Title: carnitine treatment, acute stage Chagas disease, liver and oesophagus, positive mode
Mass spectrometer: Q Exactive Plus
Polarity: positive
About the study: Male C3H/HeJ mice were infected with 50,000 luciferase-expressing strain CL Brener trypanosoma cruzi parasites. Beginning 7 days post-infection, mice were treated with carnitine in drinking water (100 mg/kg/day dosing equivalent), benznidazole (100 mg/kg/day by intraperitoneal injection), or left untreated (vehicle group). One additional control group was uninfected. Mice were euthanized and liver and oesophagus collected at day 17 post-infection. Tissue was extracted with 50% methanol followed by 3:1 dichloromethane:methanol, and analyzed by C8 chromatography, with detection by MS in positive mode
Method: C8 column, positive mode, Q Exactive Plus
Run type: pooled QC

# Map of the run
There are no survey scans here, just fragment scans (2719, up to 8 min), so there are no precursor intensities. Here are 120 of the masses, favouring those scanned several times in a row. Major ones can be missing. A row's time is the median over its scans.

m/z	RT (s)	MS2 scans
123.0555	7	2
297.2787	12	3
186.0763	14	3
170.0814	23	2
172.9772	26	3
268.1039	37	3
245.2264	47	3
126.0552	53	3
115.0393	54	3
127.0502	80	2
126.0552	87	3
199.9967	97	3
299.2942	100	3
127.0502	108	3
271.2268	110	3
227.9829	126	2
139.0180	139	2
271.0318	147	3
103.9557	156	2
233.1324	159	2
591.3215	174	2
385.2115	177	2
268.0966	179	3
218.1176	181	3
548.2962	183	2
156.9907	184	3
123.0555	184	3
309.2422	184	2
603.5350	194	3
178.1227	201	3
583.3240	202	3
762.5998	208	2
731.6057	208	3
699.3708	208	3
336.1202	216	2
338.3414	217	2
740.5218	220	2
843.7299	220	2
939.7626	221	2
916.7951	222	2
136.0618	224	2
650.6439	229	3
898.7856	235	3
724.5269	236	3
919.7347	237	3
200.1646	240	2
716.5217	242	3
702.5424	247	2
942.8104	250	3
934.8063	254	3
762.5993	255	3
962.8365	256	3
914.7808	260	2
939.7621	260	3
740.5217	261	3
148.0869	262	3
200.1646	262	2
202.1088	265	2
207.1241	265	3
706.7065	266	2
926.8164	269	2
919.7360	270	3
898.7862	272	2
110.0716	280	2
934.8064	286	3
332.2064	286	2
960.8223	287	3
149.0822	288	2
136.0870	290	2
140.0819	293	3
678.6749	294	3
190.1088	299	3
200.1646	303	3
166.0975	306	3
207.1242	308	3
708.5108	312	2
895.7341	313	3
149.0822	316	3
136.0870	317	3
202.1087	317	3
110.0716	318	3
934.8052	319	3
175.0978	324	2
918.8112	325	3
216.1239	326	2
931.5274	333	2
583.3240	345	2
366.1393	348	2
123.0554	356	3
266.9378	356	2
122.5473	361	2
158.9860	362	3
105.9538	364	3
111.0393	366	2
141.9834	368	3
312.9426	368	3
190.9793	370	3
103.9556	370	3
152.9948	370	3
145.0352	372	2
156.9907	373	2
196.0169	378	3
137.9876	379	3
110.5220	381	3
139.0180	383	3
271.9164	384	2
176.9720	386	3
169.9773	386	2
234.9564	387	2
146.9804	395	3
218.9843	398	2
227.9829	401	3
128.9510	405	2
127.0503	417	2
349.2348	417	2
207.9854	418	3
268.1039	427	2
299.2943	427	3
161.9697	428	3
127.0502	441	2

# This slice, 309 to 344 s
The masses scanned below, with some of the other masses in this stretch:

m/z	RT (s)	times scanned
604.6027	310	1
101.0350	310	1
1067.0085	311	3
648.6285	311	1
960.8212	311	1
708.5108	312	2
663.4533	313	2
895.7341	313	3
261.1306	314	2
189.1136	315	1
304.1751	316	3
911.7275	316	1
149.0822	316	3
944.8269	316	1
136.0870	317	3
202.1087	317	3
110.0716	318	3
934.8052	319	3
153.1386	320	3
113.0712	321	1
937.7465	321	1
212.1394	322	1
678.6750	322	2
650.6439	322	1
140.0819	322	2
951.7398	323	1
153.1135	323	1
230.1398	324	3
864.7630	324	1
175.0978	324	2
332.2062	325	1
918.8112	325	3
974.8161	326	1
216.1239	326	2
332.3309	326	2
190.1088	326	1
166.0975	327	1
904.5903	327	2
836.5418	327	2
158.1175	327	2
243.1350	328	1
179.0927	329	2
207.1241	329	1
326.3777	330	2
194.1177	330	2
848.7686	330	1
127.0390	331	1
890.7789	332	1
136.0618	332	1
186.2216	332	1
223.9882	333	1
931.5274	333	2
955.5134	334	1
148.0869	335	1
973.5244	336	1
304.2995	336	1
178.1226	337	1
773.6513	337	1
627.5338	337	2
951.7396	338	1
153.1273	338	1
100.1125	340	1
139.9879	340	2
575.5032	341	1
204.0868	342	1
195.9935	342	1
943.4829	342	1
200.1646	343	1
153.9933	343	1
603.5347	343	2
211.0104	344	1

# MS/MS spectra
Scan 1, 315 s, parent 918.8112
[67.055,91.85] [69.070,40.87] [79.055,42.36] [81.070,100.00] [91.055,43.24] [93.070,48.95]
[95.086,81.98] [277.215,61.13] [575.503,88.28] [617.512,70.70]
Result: Ion formula probably C57H108NO7+.
Peaks: 67.055: C5H7+; 69.070: C5H9+; 79.055: C6H7+; 81.070: C6H9+; 91.055: C7H7+; 93.070: C7H9+; 95.086: C7H11+

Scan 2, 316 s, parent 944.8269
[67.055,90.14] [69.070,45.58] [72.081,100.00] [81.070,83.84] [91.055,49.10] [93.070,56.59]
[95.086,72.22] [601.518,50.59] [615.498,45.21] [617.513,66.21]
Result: Ion formula probably C59H110NO7+. Another ion of the same compound would help confirm this. Estimated probability 0.88.
Peaks: 67.055: C5H7+; 69.070: C5H9+; 72.081: C4H10N+; 81.070: C6H9+; 91.055: C7H7+; 93.070: C7H9+; 95.086: C7H11+; 615.498: C39H67O5+

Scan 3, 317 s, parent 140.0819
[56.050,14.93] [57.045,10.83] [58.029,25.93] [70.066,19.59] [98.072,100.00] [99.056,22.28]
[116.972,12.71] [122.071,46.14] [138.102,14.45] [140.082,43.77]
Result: Ion C6H10N3O+, likely [M+H]+ of C6H9N3O; structure open. Estimated probability 0.86.
Peaks: 56.050: C3H6N+ (loss of C3H4N2O); 57.045: C2H5N2+ (loss of C4H5NO); 58.029: C2H4NO+ (loss of C4H6N2); 70.066: C4H8N+ (loss of C2H2N2O); 98.072: C4H8N3+ (loss of C2H2O); 99.056: C4H7N2O+ (loss of C2H3N); 122.071: C6H8N3+ (loss of H2O); 140.082: precursor

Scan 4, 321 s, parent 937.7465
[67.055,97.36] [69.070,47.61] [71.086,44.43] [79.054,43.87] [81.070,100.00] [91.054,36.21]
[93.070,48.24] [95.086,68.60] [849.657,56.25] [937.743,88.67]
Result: Low-mass fragments fit 95.086 C7H11+, 93.070 C7H9+, 91.054 C7H7+, 81.070 C6H9+, 79.054 C6H7+, 69.070 C5H9+, 67.055 C5H7+. Possible markers: 91.054 (benzyl or tropylium).

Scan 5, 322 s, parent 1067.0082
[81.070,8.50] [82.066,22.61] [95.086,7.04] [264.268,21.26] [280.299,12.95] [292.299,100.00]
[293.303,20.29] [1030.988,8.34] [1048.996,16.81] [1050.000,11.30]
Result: Composition C70H132NO5+; not identified further.

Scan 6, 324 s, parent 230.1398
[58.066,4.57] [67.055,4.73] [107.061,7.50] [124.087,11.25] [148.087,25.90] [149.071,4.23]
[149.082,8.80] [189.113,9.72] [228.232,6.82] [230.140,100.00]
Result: Ion formula probably C12H16N5+. This scan alone may not settle the call. Estimated probability 0.77.
Peaks: 58.066: C3H8N+; 67.055: C5H7+; 107.061: C6H7N2+; 124.087: C6H10N3+; 148.087: C8H10N3+ (loss of C4H6N2); 149.071: C6H7N5+•; 149.082: C7H9N4+ (loss of C5H7N); 189.113: C10H13N4+ (loss of C2H3N); 230.140: precursor

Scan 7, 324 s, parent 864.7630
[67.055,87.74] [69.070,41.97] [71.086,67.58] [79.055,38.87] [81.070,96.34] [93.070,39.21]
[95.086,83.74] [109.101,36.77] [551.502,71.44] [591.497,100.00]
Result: Ion C53H102NO7+, likely [M+NH4]+ of C53H98O7; structure open. Estimated probability 0.73.
Peaks: 67.055: C5H7+; 69.070: C5H9+; 71.086: C5H11+; 79.055: C6H7+; 81.070: C6H9+; 93.070: C7H9+; 95.086: C7H11+; 109.101: C8H13+

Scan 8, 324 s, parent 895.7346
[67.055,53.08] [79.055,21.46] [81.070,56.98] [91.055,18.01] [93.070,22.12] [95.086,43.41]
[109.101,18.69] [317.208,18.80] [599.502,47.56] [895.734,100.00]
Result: Ion formula probably C55H100NaO7+.
Peaks: 67.055: C5H7+; 79.055: C6H7+; 81.070: C6H9+; 91.055: C7H7+; 93.070: C7H9+; 95.086: C7H11+; 109.101: C8H13+; 599.502: C37H68NaO4+; 895.734: precursor

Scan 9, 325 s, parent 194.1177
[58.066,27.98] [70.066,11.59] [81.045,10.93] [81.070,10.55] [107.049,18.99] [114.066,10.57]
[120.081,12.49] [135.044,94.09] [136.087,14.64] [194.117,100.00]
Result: Ion C11H16NO2+, likely [M+H]+ of C11H15NO2; structure open. Estimated probability 0.74.
Peaks: 58.066: C3H8N+; 70.066: C4H8N+; 81.070: C6H9+; 107.049: C7H7O+ (loss of C4H9NO); 120.081: C8H10N+ (loss of C3H6O2); 135.044: C8H7O2+ (loss of C3H9N); 194.117: precursor

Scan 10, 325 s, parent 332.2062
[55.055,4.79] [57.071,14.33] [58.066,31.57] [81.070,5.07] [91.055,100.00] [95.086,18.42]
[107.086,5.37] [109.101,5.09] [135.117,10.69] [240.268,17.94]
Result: Low-mass fragments fit 135.117 C10H15+, 109.101 C8H13+, 107.086 C8H11+, 95.086 C7H11+, 91.055 C7H7+, 81.070 C6H9+. Possible markers: 91.055 (benzyl or tropylium).

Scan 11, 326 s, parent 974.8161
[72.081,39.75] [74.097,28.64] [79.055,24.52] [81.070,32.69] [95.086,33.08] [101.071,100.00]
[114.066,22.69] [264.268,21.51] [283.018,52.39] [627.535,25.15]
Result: Ion formula probably C63H108NO6+. Estimated probability 0.64.
Peaks: 79.055: C6H7+; 81.070: C6H9+; 95.086: C7H11+; 627.535: C41H71O4+

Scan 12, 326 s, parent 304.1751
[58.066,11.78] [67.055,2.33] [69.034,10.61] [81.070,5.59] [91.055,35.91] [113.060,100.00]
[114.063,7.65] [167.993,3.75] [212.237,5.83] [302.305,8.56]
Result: [M+NH4]+ of C14H22O6, probably C=C(C)C(=O)OCCOCCOCCOC(=O)C(=C)C. Estimated probability 0.73.
Peaks: 69.034: C4H5O+; 81.070: C6H9+; 91.055: C7H7+; 113.060: C6H9O2+
Possible structures for C14H22O6 [M+NH4]+ (probability): 0.73 C=C(C)C(=O)OCCOCCOCCOC(=O)C(=C)C; 0.27 other

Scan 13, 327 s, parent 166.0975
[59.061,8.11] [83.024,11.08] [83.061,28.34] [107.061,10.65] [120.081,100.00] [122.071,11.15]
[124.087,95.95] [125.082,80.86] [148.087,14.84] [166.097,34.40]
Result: Ion C8H12N3O+, likely [M+H]+ of C8H11N3O; structure open.

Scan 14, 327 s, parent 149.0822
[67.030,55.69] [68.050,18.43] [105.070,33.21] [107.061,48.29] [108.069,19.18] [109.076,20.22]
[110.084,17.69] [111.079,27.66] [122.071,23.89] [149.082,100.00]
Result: Ion C7H9N4+, likely [M+H]+ of C7H8N4; structure open. Estimated probability 0.82.
Peaks: 67.030: C3H3N2+ (loss of C4H6N2); 68.050: C4H6N+ (loss of C3H3N3); 107.061: C6H7N2+ (loss of CH2N2); 108.069: C6H8N2+•; 109.076: C6H9N2+ (loss of CN2); 122.071: C6H8N3+ (loss of HCN); 149.082: precursor
Possible structures for C7H8N4 [M+H]+ (probability): 0.06 (4,6-Dimethylpyrimidin-2-yl)cyanamide, Cc1cc(C)nc(NC#N)n1; 0.05 5,7-dimethyl-[1,2,4]triazolo[1,5-a]pyrimidine, Cc1cc(C)n2ncnc2n1; 0.04 (2,6-dimethylpyrimidin-4-yl)cyanamide, Cc1cc(NC#N)nc(C)n1; 0.85 other

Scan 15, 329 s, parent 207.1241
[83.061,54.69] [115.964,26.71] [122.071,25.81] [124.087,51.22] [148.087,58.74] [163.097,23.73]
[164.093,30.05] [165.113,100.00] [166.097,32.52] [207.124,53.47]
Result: Ion formula probably C10H15N4O+. Estimated probability 0.80.
Peaks: 83.061: C4H7N2+; 122.071: C6H8N3+ (loss of C4H7NO); 124.087: C6H10N3+ (loss of C4H5NO); 148.087: C8H10N3+ (loss of C2H5NO); 165.113: C8H13N4+ (loss of C2H2O); 166.097: C8H12N3O+ (loss of C2H3N); 207.124: precursor

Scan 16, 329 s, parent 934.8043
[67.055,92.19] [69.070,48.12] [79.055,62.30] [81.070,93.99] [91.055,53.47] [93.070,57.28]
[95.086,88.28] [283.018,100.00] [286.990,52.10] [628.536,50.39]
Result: Low-mass fragments fit 95.086 C7H11+, 93.070 C7H9+, 91.055 C7H7+, 81.070 C6H9+, 79.055 C6H7+, 69.070 C5H9+, 67.055 C5H7+. Possible markers: 91.055 (benzyl or tropylium).

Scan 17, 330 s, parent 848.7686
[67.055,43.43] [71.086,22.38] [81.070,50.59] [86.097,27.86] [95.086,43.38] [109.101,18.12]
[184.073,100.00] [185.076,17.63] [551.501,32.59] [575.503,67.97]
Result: Low-mass fragments fit 109.101 C8H13+, 95.086 C7H11+, 86.097 C5H12N+, 81.070 C6H9+, 71.086 C5H11+, 67.055 C5H7+.

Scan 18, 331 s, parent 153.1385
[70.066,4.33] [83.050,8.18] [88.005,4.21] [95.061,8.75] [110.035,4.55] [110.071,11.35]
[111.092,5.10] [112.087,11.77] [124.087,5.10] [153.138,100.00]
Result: Composition C9H17N2+; not identified further. This scan alone may not settle the call.

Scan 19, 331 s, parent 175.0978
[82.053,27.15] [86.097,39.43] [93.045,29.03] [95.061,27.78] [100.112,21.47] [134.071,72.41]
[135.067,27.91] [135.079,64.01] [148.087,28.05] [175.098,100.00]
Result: Composition C9H11N4+; not identified further. Estimated probability 0.99.
Peaks: 93.045: C5H5N2+ (loss of C4H6N2); 95.061: C5H7N2+ (loss of C4H4N2); 134.071: C7H8N3+ (loss of C2H3N); 135.067: C6H7N4+ (loss of C3H4); 135.079: C7H9N3+•; 148.087: C8H10N3+ (loss of HCN); 175.098: precursor

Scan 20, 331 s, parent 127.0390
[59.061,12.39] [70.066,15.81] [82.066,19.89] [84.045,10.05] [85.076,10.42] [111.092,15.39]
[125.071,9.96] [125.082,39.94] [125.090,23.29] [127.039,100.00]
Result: No annotation.

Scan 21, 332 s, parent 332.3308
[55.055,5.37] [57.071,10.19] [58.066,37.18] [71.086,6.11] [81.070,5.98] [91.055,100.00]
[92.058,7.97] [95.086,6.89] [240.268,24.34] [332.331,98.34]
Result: [M]+ of C23H42N; probably Benzyl-dimethyl-tetradecylammonium, CCCCCCCCCCCCCC[N+](C)(C)Cc1ccccc1 or a near isomer. Estimated probability 0.72. Class: Benzene and substituted derivatives.
Peaks: 55.055: C4H7+; 57.071: C4H9+; 58.066: C3H8N+; 71.086: C5H11+; 81.070: C6H9+; 91.055: C7H7+; 95.086: C7H11+; 240.268: C16H34N+ (loss of C7H8); 332.331: precursor

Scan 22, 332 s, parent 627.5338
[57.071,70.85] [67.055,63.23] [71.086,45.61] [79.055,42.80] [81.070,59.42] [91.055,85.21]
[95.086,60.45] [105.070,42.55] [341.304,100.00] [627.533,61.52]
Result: Ion formula probably C41H71O4+. Estimated probability 0.51.
Peaks: 57.071: C4H9+; 67.055: C5H7+; 71.086: C5H11+; 79.055: C6H7+; 81.070: C6H9+; 91.055: C7H7+; 95.086: C7H11+; 105.070: C8H9+; 627.533: precursor

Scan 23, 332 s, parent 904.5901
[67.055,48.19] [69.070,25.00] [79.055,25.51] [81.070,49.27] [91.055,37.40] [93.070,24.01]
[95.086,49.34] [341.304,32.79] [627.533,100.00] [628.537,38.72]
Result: Ion formula probably C47H87NO13P+. Estimated probability 0.80.
Peaks: 67.055: C5H7+; 69.070: C5H9+; 79.055: C6H7+; 81.070: C6H9+; 91.055: C7H7+; 93.070: C7H9+; 95.086: C7H11+

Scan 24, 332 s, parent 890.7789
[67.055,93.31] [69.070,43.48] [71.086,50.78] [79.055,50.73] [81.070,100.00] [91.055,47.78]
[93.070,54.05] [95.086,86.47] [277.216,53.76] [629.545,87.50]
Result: Low-mass fragments fit 95.086 C7H11+, 93.070 C7H9+, 91.055 C7H7+, 81.070 C6H9+, 79.055 C6H7+, 71.086 C5H11+, 69.070 C5H9+, 67.055 C5H7+. Possible markers: 91.055 (benzyl or tropylium).

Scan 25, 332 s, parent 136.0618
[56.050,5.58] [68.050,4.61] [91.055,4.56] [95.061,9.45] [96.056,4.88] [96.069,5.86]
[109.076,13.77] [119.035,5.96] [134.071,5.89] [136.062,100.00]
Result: Composition C5H6N5+; not identified further.

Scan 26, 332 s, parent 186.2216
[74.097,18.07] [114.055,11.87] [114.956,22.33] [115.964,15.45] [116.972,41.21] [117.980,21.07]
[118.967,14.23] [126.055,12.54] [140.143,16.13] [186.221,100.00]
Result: Composition C12H28N+; not identified further. Possibly formed in the source. Much of the strong signal is not assigned to this ion.

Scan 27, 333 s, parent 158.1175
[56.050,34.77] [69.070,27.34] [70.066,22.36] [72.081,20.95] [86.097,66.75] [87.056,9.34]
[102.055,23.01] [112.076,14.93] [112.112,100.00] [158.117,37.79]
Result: Ion C8H16NO2+, likely [M+H]+ of C8H15NO2; structure open. Estimated probability 0.86.
Peaks: 56.050: C3H6N+; 69.070: C5H9+ (loss of C3H7NO2); 70.066: C4H8N+ (loss of C4H8O2); 72.081: C4H10N+ (loss of C4H6O2); 86.097: C5H12N+ (loss of C3H4O2); 102.055: C4H8NO2+ (loss of C4H8); 112.076: C6H10NO+ (loss of C2H6O); 112.112: C7H14N+ (loss of CH2O2); 158.117: precursor
Possible structures for C8H15NO2 [M+H]+ (probability): 0.13 2-(ethenylamino)-4-methylpentanoic acid, C=CNC(CC(C)C)C(=O)O; 0.04 2-methyl-4-(2-methylpropyl)-1,3-oxazolidin-5-one, CC(C)CC1NC(C)OC1=O; 0.83 other

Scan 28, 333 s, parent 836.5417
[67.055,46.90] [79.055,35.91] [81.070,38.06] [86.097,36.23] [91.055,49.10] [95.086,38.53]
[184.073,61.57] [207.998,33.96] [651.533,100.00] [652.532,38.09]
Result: Composition C46H79NO10P+; not identified further. Estimated probability 0.98. Class: Glycerophospholipids.
Peaks: 67.055: C5H7+; 79.055: C6H7+; 81.070: C6H9+; 86.097: C5H12N+; 91.055: C7H7+; 95.086: C7H11+; 184.073: C5H15NO4P+; 652.532: C42H70NO4+

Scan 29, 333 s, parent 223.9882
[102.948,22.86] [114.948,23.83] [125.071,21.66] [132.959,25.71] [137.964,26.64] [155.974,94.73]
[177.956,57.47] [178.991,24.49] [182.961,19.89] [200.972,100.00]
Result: Reads as inorganic or metal-containing ion. Estimated probability 0.80.

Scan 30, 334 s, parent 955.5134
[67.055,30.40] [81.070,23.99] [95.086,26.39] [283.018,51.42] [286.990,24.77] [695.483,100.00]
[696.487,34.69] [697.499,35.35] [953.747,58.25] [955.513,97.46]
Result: Low-mass fragments fit 95.086 C7H11+, 81.070 C6H9+, 67.055 C5H7+.

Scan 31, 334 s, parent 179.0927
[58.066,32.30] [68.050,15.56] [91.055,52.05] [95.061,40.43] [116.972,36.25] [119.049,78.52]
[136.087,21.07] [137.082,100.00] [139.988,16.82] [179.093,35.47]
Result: Ion formula probably C8H11N4O+. Estimated probability 0.76.
Peaks: 58.066: C3H8N+; 68.050: C4H6N+; 95.061: C5H7N2+ (loss of C3H4N2O); 136.087: C7H10N3+ (loss of HNCO); 137.082: C6H9N4+ (loss of C2H2O); 179.093: precursor

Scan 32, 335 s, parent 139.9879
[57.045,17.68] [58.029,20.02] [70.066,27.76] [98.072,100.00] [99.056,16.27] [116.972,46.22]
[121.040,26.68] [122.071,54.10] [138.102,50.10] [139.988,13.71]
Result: Unknown.

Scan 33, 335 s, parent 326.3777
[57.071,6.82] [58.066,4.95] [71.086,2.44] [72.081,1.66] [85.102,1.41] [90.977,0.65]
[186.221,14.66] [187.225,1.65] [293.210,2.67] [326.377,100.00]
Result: [M]+ of C22H48N: Didecyl-dimethylammonium, CCCCCCCCCC[N+](C)(C)CCCCCCCCCC, or an isomer much like it. Estimated probability 0.94. Class: Organonitrogen compounds.
Peaks: 57.071: C4H9+; 58.066: C3H8N+; 71.086: C5H11+; 72.081: C4H10N+; 85.102: C6H13+; 186.221: C12H28N+; 326.377: precursor

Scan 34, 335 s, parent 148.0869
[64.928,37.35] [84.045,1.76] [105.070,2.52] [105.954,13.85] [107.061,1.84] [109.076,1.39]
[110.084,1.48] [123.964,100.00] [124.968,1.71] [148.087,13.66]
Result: Ion formula probably C8H10N3+. Possibly formed in the source. Much of the strong signal is not assigned to this ion.

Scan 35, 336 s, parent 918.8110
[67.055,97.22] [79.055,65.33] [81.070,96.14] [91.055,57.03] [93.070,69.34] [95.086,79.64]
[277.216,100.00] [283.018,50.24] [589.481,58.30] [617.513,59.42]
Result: Low-mass fragments fit 95.086 C7H11+, 93.070 C7H9+, 91.055 C7H7+, 81.070 C6H9+, 79.055 C6H7+, 67.055 C5H7+. Possible markers: 91.055 (benzyl or tropylium).

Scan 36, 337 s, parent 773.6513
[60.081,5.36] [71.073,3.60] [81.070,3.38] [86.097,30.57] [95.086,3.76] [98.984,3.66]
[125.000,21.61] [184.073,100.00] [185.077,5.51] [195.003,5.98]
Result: Lipid: SM 39:1;O2 (C44H89N2O6P, [M+H]+).
Peaks: 60.081: C3H10N+; 86.097: C5H12N+; 125.000: C2H6O4P+; 184.073: C5H15NO4P+

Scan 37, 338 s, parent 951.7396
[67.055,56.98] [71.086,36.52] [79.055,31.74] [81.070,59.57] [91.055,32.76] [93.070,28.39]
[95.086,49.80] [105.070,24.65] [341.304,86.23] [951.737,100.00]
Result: Low-mass fragments fit 105.070 C8H9+, 95.086 C7H11+, 93.070 C7H9+, 91.055 C7H7+, 81.070 C6H9+, 79.055 C6H7+, 71.086 C5H11+, 67.055 C5H7+. Possible markers: 91.055 (benzyl or tropylium).

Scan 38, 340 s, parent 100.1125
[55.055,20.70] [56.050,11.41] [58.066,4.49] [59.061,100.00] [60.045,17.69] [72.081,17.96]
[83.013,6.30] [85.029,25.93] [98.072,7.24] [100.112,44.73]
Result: Mass differences fit C2H4 to 72.081, C2H7N to 55.055. Low-mass fragments fit 72.081 C4H10N+.

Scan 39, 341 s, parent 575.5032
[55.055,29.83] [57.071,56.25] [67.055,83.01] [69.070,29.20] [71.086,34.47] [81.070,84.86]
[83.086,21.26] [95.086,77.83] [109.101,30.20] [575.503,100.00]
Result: Ion C37H67O4+, likely [M+H-H2O]+ of C37H68O5; structure open. Estimated probability 0.94.
Peaks: 55.055: C4H7+; 57.071: C4H9+; 67.055: C5H7+; 69.070: C5H9+; 71.086: C5H11+; 81.070: C6H9+; 83.086: C6H11+; 95.086: C7H11+; 109.101: C8H13+; 575.503: precursor

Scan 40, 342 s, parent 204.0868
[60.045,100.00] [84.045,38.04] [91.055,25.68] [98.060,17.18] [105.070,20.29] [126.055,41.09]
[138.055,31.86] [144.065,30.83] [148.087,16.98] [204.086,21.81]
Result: Composition C8H14NO5+; not identified further. Estimated probability 0.99.
Peaks: 60.045: C2H6NO+; 84.045: C4H6NO+; 91.055: C7H7+; 98.060: C5H8NO+; 126.055: C6H8NO2+ (loss of C2H6O3); 138.055: C7H8NO2+; 144.065: C6H10NO3+ (loss of C2H4O2); 204.086: precursor

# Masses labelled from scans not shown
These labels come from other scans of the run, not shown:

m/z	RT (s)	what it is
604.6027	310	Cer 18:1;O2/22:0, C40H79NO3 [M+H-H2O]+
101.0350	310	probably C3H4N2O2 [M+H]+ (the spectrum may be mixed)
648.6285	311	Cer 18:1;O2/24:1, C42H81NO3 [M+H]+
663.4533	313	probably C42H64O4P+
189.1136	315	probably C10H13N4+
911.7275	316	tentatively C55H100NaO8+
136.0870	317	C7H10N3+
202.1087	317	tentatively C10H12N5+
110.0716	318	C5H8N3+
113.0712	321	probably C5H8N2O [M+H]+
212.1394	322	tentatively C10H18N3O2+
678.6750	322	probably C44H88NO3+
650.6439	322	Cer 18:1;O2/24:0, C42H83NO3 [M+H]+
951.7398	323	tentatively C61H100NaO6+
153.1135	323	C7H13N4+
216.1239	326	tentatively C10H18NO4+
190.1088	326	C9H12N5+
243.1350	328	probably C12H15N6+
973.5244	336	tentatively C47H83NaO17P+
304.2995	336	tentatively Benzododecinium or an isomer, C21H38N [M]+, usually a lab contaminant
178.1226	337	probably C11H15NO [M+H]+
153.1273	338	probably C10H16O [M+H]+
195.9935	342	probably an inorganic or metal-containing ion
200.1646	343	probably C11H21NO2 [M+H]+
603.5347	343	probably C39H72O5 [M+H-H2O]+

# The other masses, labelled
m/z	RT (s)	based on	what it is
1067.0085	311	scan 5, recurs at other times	probably C70H132NO5+ (perhaps background, or a peak's tail)
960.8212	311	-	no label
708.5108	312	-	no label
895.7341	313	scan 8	tentatively C55H100NaO7+
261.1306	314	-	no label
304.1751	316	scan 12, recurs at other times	likely C=C(C)C(=O)OCCOCCOCCOC(=O)C(=C)C, C14H22O6 [M+NH4]+, usually a lab contaminant (perhaps background, or a peak's tail)
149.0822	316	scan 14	probably C7H8N4 [M+H]+
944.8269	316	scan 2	tentatively C59H110NO7+
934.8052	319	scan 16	no label
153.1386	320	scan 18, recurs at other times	probably C9H17N2+ (perhaps background, or a peak's tail)
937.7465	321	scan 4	no label
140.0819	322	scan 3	probably C6H9N3O [M+H]+
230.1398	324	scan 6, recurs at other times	tentatively C12H16N5+ (perhaps background, or a peak's tail)
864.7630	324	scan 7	probably C53H98O7 [M+NH4]+
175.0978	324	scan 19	C9H11N4+
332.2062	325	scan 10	no label
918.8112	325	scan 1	tentatively C57H108NO7+
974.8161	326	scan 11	tentatively C63H108NO6+
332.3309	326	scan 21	likely Benzyl-dimethyl-tetradecylammonium or an isomer, C23H42N [M]+, usually a lab contaminant
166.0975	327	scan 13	probably C8H11N3O [M+H]+
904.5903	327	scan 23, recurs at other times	tentatively C47H87NO13P+ (perhaps background, or a peak's tail)
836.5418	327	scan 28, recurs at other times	C46H79NO10P+ (perhaps background, or a peak's tail)
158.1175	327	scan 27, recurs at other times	probably C8H15NO2 [M+H]+ (perhaps background, or a peak's tail)
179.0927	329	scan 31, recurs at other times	tentatively C8H11N4O+ (perhaps background, or a peak's tail)
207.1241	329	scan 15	tentatively C10H15N4O+
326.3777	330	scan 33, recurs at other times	Didecyl-dimethylammonium or an isomer, C22H48N [M]+, usually a lab contaminant (perhaps background, or a peak's tail)
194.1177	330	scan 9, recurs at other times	probably C11H15NO2 [M+H]+ (perhaps background, or a peak's tail)
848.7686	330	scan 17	no label
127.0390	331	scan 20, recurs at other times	no label (perhaps background, or a peak's tail)
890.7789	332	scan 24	no label
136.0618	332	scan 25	probably C5H6N5+
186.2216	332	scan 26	probably C12H28N+ (the spectrum may be mixed)
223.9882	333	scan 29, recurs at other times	probably an inorganic or metal-containing ion (perhaps background, or a peak's tail)
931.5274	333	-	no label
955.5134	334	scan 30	no label
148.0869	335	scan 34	tentatively C8H10N3+ (the spectrum may be mixed)
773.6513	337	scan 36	SM 39:1;O2, C44H89N2O6P [M+H]+
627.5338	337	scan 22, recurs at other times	tentatively C41H71O4+ (perhaps background, or a peak's tail)
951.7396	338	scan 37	no label
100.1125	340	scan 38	no label
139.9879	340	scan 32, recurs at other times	no label (perhaps background, or a peak's tail)
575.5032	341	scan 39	probably C37H68O5 [M+H-H2O]+
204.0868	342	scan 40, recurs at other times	C8H14NO5+ (perhaps background, or a peak's tail)
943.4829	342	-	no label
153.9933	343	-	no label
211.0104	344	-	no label